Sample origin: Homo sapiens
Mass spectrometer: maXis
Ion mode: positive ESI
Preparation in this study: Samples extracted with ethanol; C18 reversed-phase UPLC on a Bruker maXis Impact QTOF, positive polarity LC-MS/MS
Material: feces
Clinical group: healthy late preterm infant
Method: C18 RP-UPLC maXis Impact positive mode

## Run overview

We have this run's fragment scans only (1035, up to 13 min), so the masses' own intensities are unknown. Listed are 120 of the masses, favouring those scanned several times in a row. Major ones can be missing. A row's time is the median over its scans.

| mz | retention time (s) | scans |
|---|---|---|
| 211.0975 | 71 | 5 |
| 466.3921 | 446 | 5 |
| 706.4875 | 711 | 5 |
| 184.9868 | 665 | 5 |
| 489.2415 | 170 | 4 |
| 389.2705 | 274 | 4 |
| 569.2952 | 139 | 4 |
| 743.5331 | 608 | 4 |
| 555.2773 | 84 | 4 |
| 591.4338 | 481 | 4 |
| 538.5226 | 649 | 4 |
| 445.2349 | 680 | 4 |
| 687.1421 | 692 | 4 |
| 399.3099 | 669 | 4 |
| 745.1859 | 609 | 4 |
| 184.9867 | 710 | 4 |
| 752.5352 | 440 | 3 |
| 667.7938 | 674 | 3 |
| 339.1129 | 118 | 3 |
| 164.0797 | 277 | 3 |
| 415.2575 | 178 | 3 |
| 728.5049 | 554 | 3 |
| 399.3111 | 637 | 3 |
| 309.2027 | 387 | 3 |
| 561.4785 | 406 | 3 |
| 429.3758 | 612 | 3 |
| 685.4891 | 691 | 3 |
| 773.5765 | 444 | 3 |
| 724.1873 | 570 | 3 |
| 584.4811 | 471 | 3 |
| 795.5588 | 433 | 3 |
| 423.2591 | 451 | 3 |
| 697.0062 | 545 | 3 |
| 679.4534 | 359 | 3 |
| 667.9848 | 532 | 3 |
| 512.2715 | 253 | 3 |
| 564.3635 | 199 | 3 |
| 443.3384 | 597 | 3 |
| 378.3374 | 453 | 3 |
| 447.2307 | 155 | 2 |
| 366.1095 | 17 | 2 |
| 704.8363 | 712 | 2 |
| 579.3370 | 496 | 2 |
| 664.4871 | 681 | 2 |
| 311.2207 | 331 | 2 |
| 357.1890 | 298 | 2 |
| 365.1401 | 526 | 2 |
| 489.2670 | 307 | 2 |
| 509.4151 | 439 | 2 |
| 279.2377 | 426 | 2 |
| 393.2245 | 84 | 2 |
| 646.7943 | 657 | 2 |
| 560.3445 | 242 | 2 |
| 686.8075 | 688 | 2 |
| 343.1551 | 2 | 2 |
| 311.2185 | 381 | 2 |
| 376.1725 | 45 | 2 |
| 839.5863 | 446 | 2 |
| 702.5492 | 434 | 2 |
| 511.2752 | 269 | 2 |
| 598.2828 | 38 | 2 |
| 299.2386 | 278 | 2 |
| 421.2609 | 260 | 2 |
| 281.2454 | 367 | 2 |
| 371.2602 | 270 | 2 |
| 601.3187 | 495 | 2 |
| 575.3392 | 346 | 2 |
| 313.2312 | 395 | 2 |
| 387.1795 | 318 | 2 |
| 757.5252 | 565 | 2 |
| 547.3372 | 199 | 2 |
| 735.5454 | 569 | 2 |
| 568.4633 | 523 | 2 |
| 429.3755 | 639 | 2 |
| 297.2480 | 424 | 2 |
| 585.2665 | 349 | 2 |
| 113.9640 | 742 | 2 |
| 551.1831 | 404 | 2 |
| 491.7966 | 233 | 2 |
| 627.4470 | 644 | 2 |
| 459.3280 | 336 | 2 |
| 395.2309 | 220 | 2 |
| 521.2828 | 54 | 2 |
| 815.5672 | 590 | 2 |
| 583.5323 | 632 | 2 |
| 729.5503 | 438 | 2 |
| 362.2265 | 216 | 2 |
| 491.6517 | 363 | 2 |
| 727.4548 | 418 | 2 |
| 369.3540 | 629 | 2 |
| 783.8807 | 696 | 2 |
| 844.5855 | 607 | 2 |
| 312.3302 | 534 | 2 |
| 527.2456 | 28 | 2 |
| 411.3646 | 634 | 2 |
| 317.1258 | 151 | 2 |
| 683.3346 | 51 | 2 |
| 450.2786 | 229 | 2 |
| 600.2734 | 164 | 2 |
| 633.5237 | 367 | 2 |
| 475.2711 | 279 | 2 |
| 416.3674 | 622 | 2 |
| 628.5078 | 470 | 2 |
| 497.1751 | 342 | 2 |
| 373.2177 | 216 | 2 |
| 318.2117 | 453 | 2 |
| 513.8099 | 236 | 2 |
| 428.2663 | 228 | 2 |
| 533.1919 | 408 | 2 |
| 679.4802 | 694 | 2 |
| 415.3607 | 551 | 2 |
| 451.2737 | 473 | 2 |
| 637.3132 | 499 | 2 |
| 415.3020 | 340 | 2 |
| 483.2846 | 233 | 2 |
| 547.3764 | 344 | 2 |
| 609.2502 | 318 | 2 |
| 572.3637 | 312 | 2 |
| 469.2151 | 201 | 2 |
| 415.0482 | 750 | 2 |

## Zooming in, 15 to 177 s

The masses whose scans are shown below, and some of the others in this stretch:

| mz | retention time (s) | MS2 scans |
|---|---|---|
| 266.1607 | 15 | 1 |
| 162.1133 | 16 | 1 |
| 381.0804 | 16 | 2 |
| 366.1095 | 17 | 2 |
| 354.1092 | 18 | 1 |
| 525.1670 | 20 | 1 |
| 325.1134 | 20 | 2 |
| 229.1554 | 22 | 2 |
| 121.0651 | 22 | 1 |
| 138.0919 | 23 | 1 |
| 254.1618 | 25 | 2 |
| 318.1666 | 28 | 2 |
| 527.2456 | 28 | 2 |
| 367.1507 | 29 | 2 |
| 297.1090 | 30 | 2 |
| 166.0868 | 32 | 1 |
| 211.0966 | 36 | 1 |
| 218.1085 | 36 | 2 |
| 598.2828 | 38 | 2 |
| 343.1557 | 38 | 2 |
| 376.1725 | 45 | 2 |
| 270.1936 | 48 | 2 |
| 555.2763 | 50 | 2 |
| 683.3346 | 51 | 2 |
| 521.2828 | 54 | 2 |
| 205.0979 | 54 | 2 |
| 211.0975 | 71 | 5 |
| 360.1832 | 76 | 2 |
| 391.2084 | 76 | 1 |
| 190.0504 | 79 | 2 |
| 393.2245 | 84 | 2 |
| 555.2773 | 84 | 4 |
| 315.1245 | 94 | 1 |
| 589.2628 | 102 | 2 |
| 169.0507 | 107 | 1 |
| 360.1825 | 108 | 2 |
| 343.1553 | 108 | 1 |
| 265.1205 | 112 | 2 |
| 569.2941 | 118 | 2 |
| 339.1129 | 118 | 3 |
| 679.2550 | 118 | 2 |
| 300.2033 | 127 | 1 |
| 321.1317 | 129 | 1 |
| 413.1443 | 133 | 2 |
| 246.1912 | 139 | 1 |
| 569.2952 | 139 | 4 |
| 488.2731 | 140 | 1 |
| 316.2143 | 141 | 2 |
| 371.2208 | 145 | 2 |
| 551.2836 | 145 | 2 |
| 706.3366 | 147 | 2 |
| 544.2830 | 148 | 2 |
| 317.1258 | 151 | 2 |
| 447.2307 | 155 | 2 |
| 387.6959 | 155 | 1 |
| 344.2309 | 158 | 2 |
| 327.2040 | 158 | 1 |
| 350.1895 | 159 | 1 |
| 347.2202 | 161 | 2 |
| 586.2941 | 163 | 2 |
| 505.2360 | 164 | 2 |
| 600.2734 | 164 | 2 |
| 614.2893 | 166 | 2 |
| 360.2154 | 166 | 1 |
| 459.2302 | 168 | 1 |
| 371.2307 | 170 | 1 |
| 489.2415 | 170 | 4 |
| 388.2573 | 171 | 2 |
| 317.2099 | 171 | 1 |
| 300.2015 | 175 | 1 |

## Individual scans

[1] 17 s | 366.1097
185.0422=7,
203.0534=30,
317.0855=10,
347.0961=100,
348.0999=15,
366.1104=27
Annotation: Best formula C17H12FN7O2 as [M+H]+; not identified further.
Peak assignments:
- m/z 366.1104 precursor
- m/z 203.0534 C12H8FO2+
- m/z 185.0422 C12H6FO+

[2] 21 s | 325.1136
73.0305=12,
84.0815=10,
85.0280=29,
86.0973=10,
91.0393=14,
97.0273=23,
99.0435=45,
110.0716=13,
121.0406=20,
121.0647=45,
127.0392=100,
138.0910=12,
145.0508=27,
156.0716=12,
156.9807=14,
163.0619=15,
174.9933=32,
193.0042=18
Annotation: Precursor loses C6H10O5 to 163.0619, C6H12O6 to 145.0508. Fragments with one fitting formula: 86.0973 C5H12N+, 84.0815 C5H10N+, 73.0305 C3H5O2+.

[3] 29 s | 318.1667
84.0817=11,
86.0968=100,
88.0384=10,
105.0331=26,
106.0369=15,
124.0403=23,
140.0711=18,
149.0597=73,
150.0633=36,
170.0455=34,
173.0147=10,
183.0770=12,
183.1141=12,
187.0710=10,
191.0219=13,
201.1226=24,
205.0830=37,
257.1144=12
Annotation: C13H24N3O6+; most likely C13H23N3O6 as [M+H]+. No structure assigned.
Peak assignments:
- m/z 257.1144 C11H17N2O5+
- m/z 205.0830 C7H13N2O5+
- m/z 201.1226 C9H17N2O3+
- m/z 187.0710 C7H11N2O4+
- m/z 183.1141 C9H15N2O2+
- m/z 183.0770 C8H11N2O3+
- m/z 170.0455 C7H8NO4+
- m/z 149.0597 C9H9O2+
- m/z 140.0711 C7H10NO2+
- m/z 124.0403 C6H6NO2+
- m/z 105.0331 C7H5O+
- m/z 88.0384 C3H6NO2+
- m/z 86.0968 C5H12N+
- m/z 84.0817 C5H10N+
Possible structures for C13H23N3O6 [M+H]+ (probability):
- Ile-Asp-Ala, CCC(C)C(N)C(=O)NC(CC(=O)O)C(=O)NC(C)C(=O)O 30%
- Leu-Asp-Ala, CC(C)CC(N)C(=O)NC(CC(=O)O)C(=O)NC(C)C(=O)O 12%
- not listed 58%

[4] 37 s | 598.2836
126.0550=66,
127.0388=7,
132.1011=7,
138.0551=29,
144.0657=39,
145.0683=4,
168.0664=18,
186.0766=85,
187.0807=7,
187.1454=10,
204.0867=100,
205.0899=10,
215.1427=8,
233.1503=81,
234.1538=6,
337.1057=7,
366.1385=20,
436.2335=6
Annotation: C24H44N3O14+; most likely C24H43N3O14 as [M+H]+. No structure assigned. Likely class: Organooxygen compounds.
Peak assignments:
- m/z 233.1503 C10H21N2O4+
- m/z 215.1427 C15H19O+
- m/z 204.0867 C8H14NO5+
- m/z 187.1454 C9H19N2O2+
- m/z 186.0766 C8H12NO4+
- m/z 168.0664 C8H10NO3+
- m/z 144.0657 C6H10NO3+
- m/z 138.0551 C7H8NO2+
- m/z 132.1011 C6H14NO2+
- m/z 127.0388 C6H7O3+
- m/z 126.0550 C6H8NO2+
Possible structures for C24H43N3O14 [M+H]+ (probability):
- CCC(C)C(NC(=O)C(N)C(C)OC1OC(CO)C(O)C(OC2OC(CO)C(O)C(O)C2O)C1NC(C)=O)C(=O)O (in silico) 8%
- CC(=O)NC1C(OC(C)C(N)C(=O)NC(CC(C)C)C(=O)O)OC(CO)C(O)C1OC1OC(CO)C(O)C(O)C1O (in silico) 4%
- not listed 88%

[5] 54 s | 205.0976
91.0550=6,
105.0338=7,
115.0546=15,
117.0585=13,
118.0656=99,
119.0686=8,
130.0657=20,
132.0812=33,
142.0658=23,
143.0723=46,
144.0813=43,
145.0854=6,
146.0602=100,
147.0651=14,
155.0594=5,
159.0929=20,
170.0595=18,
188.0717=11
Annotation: Putatively Tryptophan (C11H12N2O2, [M+H]+): NC(Cc1c[nH]c2ccccc12)C(=O)O. Class: Organoheterocyclic compounds > Indoles and derivatives.
Peak assignments:
- m/z 188.0717 C11H10NO2+
- m/z 170.0595 C11H8NO+
- m/z 159.0929 C10H11N2+ tryptophan immonium
- m/z 146.0602 C9H8NO+
- m/z 144.0813 C10H10N+
- m/z 142.0658 C10H8N+
- m/z 132.0812 C9H10N+ (*Cc1c[nH]c2ccccc12)
- m/z 130.0657 C9H8N+ indolylmethyl (quinolinium)
- m/z 118.0656 C8H8N+ (*c1c[nH]c2ccccc12)
- m/z 115.0546 C9H7+
- m/z 91.0550 C7H7+

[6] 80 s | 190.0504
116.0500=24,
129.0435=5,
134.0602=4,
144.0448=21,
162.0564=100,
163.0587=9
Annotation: Neutral formula C10H7NO3 ([M+H]+); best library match Kynurenic acid, SMILES O=C(O)c1cc(=O)c2ccccc2[nH]1. Class: Quinolines and derivatives.
Peak assignments:
- m/z 162.0564 C9H8NO2+
- m/z 144.0448 C9H6NO+
- m/z 134.0602 C8H8NO+
- m/z 116.0500 C8H6N+

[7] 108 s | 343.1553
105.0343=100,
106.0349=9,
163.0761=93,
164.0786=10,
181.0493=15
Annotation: Tentatively Di(propylene glycol) dibenzoate, CC(COCC(C)OC(=O)c1ccccc1)OC(=O)c1ccccc1 (C20H22O5, [M+H]+). Likely class: Benzene and substituted derivatives.
Peak assignments:
- m/z 181.0493 C9H9O4+
- m/z 163.0761 C10H11O2+
- m/z 105.0343 C7H5O+
Possible structures for C20H22O5 [M+H]+ (probability):
- Di(propylene glycol) dibenzoate, CC(COCC(C)OC(=O)c1ccccc1)OC(=O)c1ccccc1 60%
- 2-(2-benzoyloxypropoxy)propyl benzoate, CC(COC(=O)c1ccccc1)OCC(C)OC(=O)c1ccccc1 11%
- 3-(3-benzoyloxypropoxy)propyl benzoate, O=C(OCCCOCCCOC(=O)c1ccccc1)c1ccccc1 10%
- 2-(1-benzoyloxypropan-2-yloxy)propyl benzoate, CC(COC(=O)c1ccccc1)OC(C)COC(=O)c1ccccc1 9%
- not listed 10%

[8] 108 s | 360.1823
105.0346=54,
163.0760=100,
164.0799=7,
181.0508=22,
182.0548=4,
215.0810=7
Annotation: Comes out with scan 7, and together they fit one molecule, C20H22O5, as [M+H]+ there and [M+NH4]+ here. Tentatively Di(propylene glycol) dibenzoate, CC(COCC(C)OC(=O)c1ccccc1)OC(=O)c1ccccc1 (C20H22O5, [M+NH4]+). Likely class: Benzene and substituted derivatives.
Peak assignments:
- m/z 181.0508 C9H9O4+
- m/z 163.0760 C10H11O2+
- m/z 105.0346 C7H5O+
Possible structures for C20H22O5 [M+NH4]+ (probability):
- Di(propylene glycol) dibenzoate, CC(COCC(C)OC(=O)c1ccccc1)OC(=O)c1ccccc1 62%
- 2-(2-benzoyloxypropoxy)propyl benzoate, CC(COC(=O)c1ccccc1)OCC(C)OC(=O)c1ccccc1 14%
- 2-(1-benzoyloxypropan-2-yloxy)propyl benzoate, CC(COC(=O)c1ccccc1)OC(C)COC(=O)c1ccccc1 6%
- 3-(3-benzoyloxypropoxy)propyl benzoate, O=C(OCCCOCCCOC(=O)c1ccccc1)c1ccccc1 4%
- not listed 14%

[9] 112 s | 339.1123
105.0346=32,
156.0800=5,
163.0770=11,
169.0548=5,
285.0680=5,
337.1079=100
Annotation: [M+Na]+ of C18H18O5, probably Diethylene glycol dibenzoate, O=C(OCCOCCOC(=O)c1ccccc1)c1ccccc1. What was isolated is the M+2 isotope of that ion.

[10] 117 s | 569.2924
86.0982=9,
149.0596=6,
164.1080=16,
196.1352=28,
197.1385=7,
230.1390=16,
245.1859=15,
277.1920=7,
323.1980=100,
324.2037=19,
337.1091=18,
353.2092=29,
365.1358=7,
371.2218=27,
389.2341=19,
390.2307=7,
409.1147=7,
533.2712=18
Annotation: Formula candidates: C28H45N2O8S+ 0.10. Precursor loses 2 H2O to 533.2712, C12H20O10 to 245.1859. Fragments with one fitting formula: 86.0982 C5H12N+.

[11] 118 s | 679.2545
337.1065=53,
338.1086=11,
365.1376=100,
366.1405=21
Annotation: Formula candidates: C40H39O10+ 0.23.

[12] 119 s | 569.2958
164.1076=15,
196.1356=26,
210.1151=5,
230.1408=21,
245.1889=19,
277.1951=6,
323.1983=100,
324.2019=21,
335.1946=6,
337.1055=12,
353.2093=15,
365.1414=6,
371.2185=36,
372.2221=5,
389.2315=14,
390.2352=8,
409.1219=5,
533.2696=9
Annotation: Precursor loses C6H12O6 to 389.2315, C12H20O10 to 245.1889.

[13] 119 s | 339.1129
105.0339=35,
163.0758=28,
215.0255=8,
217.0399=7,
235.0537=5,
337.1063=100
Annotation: [M+Na]+ of C18H18O5, probably Diethylene glycol dibenzoate, O=C(OCCOCCOC(=O)c1ccccc1)c1ccccc1. What was isolated is the M+2 isotope of that ion.

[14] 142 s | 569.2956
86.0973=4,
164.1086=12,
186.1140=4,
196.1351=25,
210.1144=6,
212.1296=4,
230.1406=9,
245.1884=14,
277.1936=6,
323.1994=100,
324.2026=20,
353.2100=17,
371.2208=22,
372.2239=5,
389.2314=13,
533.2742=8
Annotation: Precursor loses C6H12O6 to 389.2314, C12H20O10 to 245.1884.

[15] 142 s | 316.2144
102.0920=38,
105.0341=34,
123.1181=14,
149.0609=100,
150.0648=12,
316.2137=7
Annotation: C16H30NO5+; most likely C16H29NO5 as [M+H]+. No structure assigned. This scan alone may not settle the call.
Peak assignments:
- m/z 316.2137 precursor
- m/z 149.0609 C9H9O2+
- m/z 123.1181 C9H15+
- m/z 105.0341 C7H5O+
- m/z 102.0920 C5H12NO+
Possible structures for C16H29NO5 [M+H]+ (probability):
- COC(=O)CCC(=O)OCCN1C(C)(C)CC(O)CC1(C)C 9%
- CC1(C)CC(OC(=O)CCCC(=O)O)CC(C)(C)N1CCO (in silico) 3%
- not listed 88%

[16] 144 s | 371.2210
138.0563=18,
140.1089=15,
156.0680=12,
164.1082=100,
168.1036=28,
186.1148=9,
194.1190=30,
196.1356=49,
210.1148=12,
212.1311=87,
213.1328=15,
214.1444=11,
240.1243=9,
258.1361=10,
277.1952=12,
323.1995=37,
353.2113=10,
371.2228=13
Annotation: Tentative composition C18H31N2O6+.
Peak assignments:
- m/z 371.2228 precursor
- m/z 353.2113 C18H29N2O5+
- m/z 323.1995 C17H27N2O4+
- m/z 277.1952 C16H25N2O2+
- m/z 258.1361 C12H20NO5+
- m/z 240.1243 C12H18NO4+
- m/z 214.1444 C11H20NO3+
- m/z 212.1311 C11H18NO3+
- m/z 210.1148 C11H16NO3+
- m/z 196.1356 C11H18NO2+
- m/z 194.1190 C11H16NO2+
- m/z 186.1148 C9H16NO3+
- m/z 168.1036 C9H14NO2+
- m/z 164.1082 C10H14NO+
- m/z 140.1089 C8H14NO+
- m/z 138.0563 C7H8NO2+

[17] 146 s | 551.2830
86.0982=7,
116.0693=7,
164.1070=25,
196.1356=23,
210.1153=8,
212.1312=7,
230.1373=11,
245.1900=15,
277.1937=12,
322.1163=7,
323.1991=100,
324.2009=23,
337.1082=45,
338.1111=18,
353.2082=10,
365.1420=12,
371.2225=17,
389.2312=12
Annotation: Precursor loses C6H10O5 to 389.2312, C6H12O6 to 371.2225. Fragments with one fitting formula: 116.0693 C5H10NO2+, 86.0982 C5H12N+.

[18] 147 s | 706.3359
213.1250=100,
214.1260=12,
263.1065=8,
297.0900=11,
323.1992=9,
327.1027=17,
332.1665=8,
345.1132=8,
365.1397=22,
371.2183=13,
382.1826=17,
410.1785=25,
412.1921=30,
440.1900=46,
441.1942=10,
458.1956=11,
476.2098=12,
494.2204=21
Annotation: Formula candidates: C38H48N3O10+ 0.14.

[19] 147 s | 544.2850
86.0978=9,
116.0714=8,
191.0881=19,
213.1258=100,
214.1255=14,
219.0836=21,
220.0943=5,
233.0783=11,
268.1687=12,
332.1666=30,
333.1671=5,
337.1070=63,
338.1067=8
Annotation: Fragments with one fitting formula: 116.0714 C5H10NO2+, 86.0978 C5H12N+.

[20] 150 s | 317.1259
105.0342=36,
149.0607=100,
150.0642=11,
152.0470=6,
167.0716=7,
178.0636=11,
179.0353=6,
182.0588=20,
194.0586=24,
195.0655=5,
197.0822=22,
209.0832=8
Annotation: C14H21O8+; most likely C14H20O8 as [M+H]+. No structure assigned. This scan alone may not settle the call.
Peak assignments:
- m/z 209.0832 C11H13O4+
- m/z 197.0822 C10H13O4+
- m/z 195.0655 C10H11O4+
- m/z 167.0716 C9H11O3+
- m/z 149.0607 C9H9O2+
- m/z 105.0342 C7H5O+

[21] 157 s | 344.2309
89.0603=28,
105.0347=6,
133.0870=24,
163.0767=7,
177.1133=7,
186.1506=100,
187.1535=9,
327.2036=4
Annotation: Tentative composition C14H34NO8+. Likely class: Organooxygen compounds.
Peak assignments:
- m/z 327.2036 C14H31O8+
- m/z 186.1506 C10H20NO2+
- m/z 177.1133 C8H17O4+
- m/z 163.0767 C10H11O2+
- m/z 133.0870 C6H13O3+
- m/z 105.0347 C7H5O+
- m/z 89.0603 C4H9O2+

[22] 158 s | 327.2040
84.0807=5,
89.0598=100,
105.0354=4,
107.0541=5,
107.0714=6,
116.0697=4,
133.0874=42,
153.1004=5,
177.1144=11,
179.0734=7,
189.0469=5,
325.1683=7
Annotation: heptaethylene glycol, OCCOCCOCCOCCOCCOCCOCCO; C14H30O8, [M+H]+. No standard was run. Likely class: Organooxygen compounds.
Peak assignments:
- m/z 177.1144 C8H17O4+ (*CCOCCOCCOCCO)
- m/z 133.0874 C6H13O3+ (*CCOCCOCCO)
- m/z 107.0714 C4H11O3+ (*OCCOCCO)
- m/z 105.0354 C7H5O+
- m/z 89.0598 C4H9O2+ (*CCOCCO)
Possible structures for C14H30O8 [M+H]+ (probability):
- heptaethylene glycol, OCCOCCOCCOCCOCCOCCOCCO 95%
- not listed 5%

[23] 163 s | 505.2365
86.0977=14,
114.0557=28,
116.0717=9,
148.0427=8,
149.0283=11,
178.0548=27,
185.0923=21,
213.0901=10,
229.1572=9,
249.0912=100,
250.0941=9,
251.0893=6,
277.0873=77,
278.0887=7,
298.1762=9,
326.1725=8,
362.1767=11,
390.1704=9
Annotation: Formula candidates: C29H33N2O6+ 0.08. Fragments with one fitting formula: 116.0717 C5H10NO2+, 86.0977 C5H12N+.

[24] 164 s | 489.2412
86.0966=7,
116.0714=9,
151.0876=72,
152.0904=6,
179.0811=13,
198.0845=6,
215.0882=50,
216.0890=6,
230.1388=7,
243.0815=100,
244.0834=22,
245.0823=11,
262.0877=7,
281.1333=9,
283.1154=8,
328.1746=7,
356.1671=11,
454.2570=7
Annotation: Fragments with one fitting formula: 116.0714 C5H10NO2+, 86.0966 C5H12N+.

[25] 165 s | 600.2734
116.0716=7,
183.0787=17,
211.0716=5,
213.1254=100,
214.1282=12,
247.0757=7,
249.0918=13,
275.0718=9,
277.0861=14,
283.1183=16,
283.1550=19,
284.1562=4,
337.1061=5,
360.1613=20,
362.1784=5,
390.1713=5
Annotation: Fragments with one fitting formula: 116.0716 C5H10NO2+.

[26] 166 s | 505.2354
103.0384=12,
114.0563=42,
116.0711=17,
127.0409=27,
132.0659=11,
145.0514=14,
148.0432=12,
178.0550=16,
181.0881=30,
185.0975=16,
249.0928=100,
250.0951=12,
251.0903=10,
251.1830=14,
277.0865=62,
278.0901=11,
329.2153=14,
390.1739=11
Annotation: Fragments with one fitting formula: 116.0711 C5H10NO2+, 114.0563 C5H8NO2+, 103.0384 C4H7O3+.

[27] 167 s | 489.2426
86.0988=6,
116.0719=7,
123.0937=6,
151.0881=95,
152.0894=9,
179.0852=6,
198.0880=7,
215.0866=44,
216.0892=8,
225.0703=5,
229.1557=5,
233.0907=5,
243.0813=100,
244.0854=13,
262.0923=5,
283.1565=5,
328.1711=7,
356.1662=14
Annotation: Fragments with one fitting formula: 123.0937 C7H11N2+, 116.0719 C5H10NO2+.

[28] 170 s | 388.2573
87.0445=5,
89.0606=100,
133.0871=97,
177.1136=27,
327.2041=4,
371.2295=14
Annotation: [M+NH4]+ of C16H34O9, probably Octaethylene glycol, OCCOCCOCCOCCOCCOCCOCCOCCO. Likely class: Organooxygen compounds.
Peak assignments:
- m/z 371.2295 C16H35O9+
- m/z 327.2041 C14H31O8+ (*OCCOCCOCCOCCOCCOCCOCCO)
- m/z 177.1136 C8H17O4+ (*CCOCCOCCOCCO)
- m/z 133.0871 C6H13O3+ (*CCOCCOCCO)
- m/z 89.0606 C4H9O2+ (*CCOCCO)
- m/z 87.0445 C4H7O2+
Possible structures for C16H34O9 [M+NH4]+ (probability):
- Octaethylene glycol, OCCOCCOCCOCCOCCOCCOCCOCCO 89%
- not listed 11%

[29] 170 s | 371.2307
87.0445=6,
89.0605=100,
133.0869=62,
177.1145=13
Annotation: Comes out with scan 28, and the two masses fit one molecule, C16H34O9, as [M+NH4]+ there and [M+H]+ here. Octaethylene glycol, OCCOCCOCCOCCOCCOCCOCCOCCO; C16H34O9, [M+H]+. No standard was run. Likely class: Organooxygen compounds.
Peak assignments:
- m/z 177.1145 C8H17O4+ (*CCOCCOCCOCCO)
- m/z 133.0869 C6H13O3+ (*CCOCCOCCO)
- m/z 89.0605 C4H9O2+ (*CCOCCO)
- m/z 87.0445 C4H7O2+
Possible structures for C16H34O9 [M+H]+ (probability):
- Octaethylene glycol, OCCOCCOCCOCCOCCOCCOCCOCCO 91%
- not listed 9%

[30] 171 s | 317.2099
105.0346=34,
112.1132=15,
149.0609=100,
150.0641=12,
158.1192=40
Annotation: Formula candidates: C15H29N2O5+ 0.69. The first would be C15H28N2O5 as [M+H]+. Under C15H29N2O5+: peaks explained: 158.1192 C8H16NO2+, 149.0609 C9H9O2+, 112.1132 C7H14N+, 105.0346 C7H5O+.

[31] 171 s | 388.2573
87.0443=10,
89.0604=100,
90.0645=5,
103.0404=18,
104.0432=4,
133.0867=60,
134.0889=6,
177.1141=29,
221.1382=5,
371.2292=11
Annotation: [M+NH4]+ of C16H34O9, probably Octaethylene glycol, OCCOCCOCCOCCOCCOCCOCCOCCO. Likely class: Organooxygen compounds.
Peak assignments:
- m/z 371.2292 C16H35O9+
- m/z 177.1141 C8H17O4+ (*CCOCCOCCOCCO)
- m/z 133.0867 C6H13O3+ (*CCOCCOCCO)
- m/z 103.0404 C4H7O3+
- m/z 89.0604 C4H9O2+ (*CCOCCO)
- m/z 87.0443 C4H7O2+
Possible structures for C16H34O9 [M+NH4]+ (probability):
- Octaethylene glycol, OCCOCCOCCOCCOCCOCCOCCOCCO 86%
- not listed 14%

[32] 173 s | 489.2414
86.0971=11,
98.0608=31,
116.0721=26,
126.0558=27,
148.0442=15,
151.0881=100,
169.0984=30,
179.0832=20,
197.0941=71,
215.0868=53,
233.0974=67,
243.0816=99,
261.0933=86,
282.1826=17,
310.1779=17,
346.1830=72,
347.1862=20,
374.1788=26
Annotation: Fragments with one fitting formula: 116.0721 C5H10NO2+, 86.0971 C5H12N+.

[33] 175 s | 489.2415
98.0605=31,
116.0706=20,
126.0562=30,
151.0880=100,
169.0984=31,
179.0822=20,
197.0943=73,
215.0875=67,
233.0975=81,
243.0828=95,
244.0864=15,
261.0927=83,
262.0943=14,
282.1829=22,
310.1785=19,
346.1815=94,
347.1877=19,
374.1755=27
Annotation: Fragments with one fitting formula: 116.0706 C5H10NO2+.

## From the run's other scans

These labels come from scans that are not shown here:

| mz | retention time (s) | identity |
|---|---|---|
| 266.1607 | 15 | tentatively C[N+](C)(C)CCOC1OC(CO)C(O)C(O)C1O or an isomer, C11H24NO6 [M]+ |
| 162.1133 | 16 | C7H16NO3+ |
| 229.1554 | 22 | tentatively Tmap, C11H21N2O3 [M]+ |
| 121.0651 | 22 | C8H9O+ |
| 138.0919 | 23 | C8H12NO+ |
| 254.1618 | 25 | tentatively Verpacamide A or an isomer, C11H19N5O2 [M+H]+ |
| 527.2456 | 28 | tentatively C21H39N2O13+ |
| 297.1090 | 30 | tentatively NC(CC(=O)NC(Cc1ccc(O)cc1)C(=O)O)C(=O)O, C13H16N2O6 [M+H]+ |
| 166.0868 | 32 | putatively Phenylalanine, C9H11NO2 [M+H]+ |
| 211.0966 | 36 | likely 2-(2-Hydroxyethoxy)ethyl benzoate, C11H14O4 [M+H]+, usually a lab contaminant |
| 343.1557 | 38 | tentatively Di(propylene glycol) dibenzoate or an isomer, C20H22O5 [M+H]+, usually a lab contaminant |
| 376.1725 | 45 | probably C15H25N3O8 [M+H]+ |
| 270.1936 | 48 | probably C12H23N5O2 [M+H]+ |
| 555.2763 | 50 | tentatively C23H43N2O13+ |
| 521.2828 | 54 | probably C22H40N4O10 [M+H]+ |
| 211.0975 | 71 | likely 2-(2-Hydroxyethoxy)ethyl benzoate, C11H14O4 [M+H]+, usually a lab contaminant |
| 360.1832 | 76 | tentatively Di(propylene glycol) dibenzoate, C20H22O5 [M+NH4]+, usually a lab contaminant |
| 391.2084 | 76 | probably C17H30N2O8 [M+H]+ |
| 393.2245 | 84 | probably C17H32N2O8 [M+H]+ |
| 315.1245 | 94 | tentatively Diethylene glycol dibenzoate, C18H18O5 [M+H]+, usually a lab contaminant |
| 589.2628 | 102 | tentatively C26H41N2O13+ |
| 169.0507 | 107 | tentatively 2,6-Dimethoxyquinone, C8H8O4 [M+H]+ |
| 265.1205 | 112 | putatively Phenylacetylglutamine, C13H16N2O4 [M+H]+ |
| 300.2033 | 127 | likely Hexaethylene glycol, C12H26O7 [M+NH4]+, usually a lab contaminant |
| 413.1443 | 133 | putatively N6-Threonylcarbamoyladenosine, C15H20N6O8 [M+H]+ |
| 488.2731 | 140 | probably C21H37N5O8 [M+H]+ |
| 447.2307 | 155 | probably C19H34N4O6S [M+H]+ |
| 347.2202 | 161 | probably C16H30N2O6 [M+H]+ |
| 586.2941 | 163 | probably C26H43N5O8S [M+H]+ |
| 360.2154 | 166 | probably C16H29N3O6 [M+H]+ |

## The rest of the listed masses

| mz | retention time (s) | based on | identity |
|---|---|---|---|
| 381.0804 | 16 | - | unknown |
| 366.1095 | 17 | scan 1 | probably C17H12FN7O2 [M+H]+ |
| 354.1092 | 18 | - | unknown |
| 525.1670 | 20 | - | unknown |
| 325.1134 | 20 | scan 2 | unknown |
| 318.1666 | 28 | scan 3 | probably C13H23N3O6 [M+H]+ |
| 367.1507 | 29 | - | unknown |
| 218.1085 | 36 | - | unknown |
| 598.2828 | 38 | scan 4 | probably C24H43N3O14 [M+H]+ |
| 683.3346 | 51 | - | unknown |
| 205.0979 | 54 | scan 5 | putatively Tryptophan, C11H12N2O2 [M+H]+ |
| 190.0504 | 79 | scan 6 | putatively Kynurenic acid, C10H7NO3 [M+H]+ |
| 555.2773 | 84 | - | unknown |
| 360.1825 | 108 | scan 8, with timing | probably [M+NH4]+ of the molecule that gives 343.1553 (tentatively Di(propylene glycol) dibenzoate), usually a lab contaminant |
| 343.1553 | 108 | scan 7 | tentatively Di(propylene glycol) dibenzoate, C20H22O5 [M+H]+, usually a lab contaminant |
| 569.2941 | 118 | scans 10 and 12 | unknown |
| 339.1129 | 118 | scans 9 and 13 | perhaps an isotope peak of C18H18NaO5+ |
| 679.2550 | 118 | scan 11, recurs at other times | unknown (perhaps background, or a peak's tail) |
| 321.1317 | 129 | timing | probably [M+K]+ of the molecule that gives 300.2033 (likely Hexaethylene glycol), usually a lab contaminant |
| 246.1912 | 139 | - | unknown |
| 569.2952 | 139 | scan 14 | unknown |
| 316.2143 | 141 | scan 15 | probably C16H29NO5 [M+H]+ |
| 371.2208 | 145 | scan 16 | tentatively C18H31N2O6+ |
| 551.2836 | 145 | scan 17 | unknown |
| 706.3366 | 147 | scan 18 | unknown |
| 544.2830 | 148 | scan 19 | unknown |
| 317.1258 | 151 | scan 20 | probably C14H20O8 [M+H]+ |
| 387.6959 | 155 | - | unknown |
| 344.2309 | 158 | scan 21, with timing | probably [M+NH4]+ of the molecule that gives 327.2040 (heptaethylene glycol), usually a lab contaminant |
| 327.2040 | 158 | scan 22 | heptaethylene glycol, C14H30O8 [M+H]+, usually a lab contaminant |
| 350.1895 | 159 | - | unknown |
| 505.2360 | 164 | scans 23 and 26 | unknown |
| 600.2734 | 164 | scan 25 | unknown |
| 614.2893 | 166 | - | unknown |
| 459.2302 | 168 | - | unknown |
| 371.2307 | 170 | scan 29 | Octaethylene glycol, C16H34O9 [M+H]+, usually a lab contaminant |
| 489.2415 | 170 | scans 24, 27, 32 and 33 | unknown |
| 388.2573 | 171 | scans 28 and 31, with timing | probably [M+NH4]+ of the molecule that gives 371.2307 (Octaethylene glycol), usually a lab contaminant |
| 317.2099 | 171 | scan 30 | unknown |
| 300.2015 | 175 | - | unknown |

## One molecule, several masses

- At 108 s, 2 masses probably come from one molecule, tentatively Di(propylene glycol) dibenzoate (C20H22O5), usually a lab contaminant: 343.1553 [M+H]+ and 360.1825 [M+NH4]+.
- At 127 s, 2 masses probably come from one molecule, likely Hexaethylene glycol (C12H26O7), usually a lab contaminant: 300.2033 [M+NH4]+ and 321.1317 [M+K]+.
- At 158 s, 2 masses probably come from one molecule, heptaethylene glycol (C14H30O8), usually a lab contaminant: 327.2040 [M+H]+ and 344.2309 [M+NH4]+.
- At 170 s, 2 masses probably come from one molecule, Octaethylene glycol (C16H34O9), usually a lab contaminant: 371.2307 [M+H]+ and 388.2573 [M+NH4]+.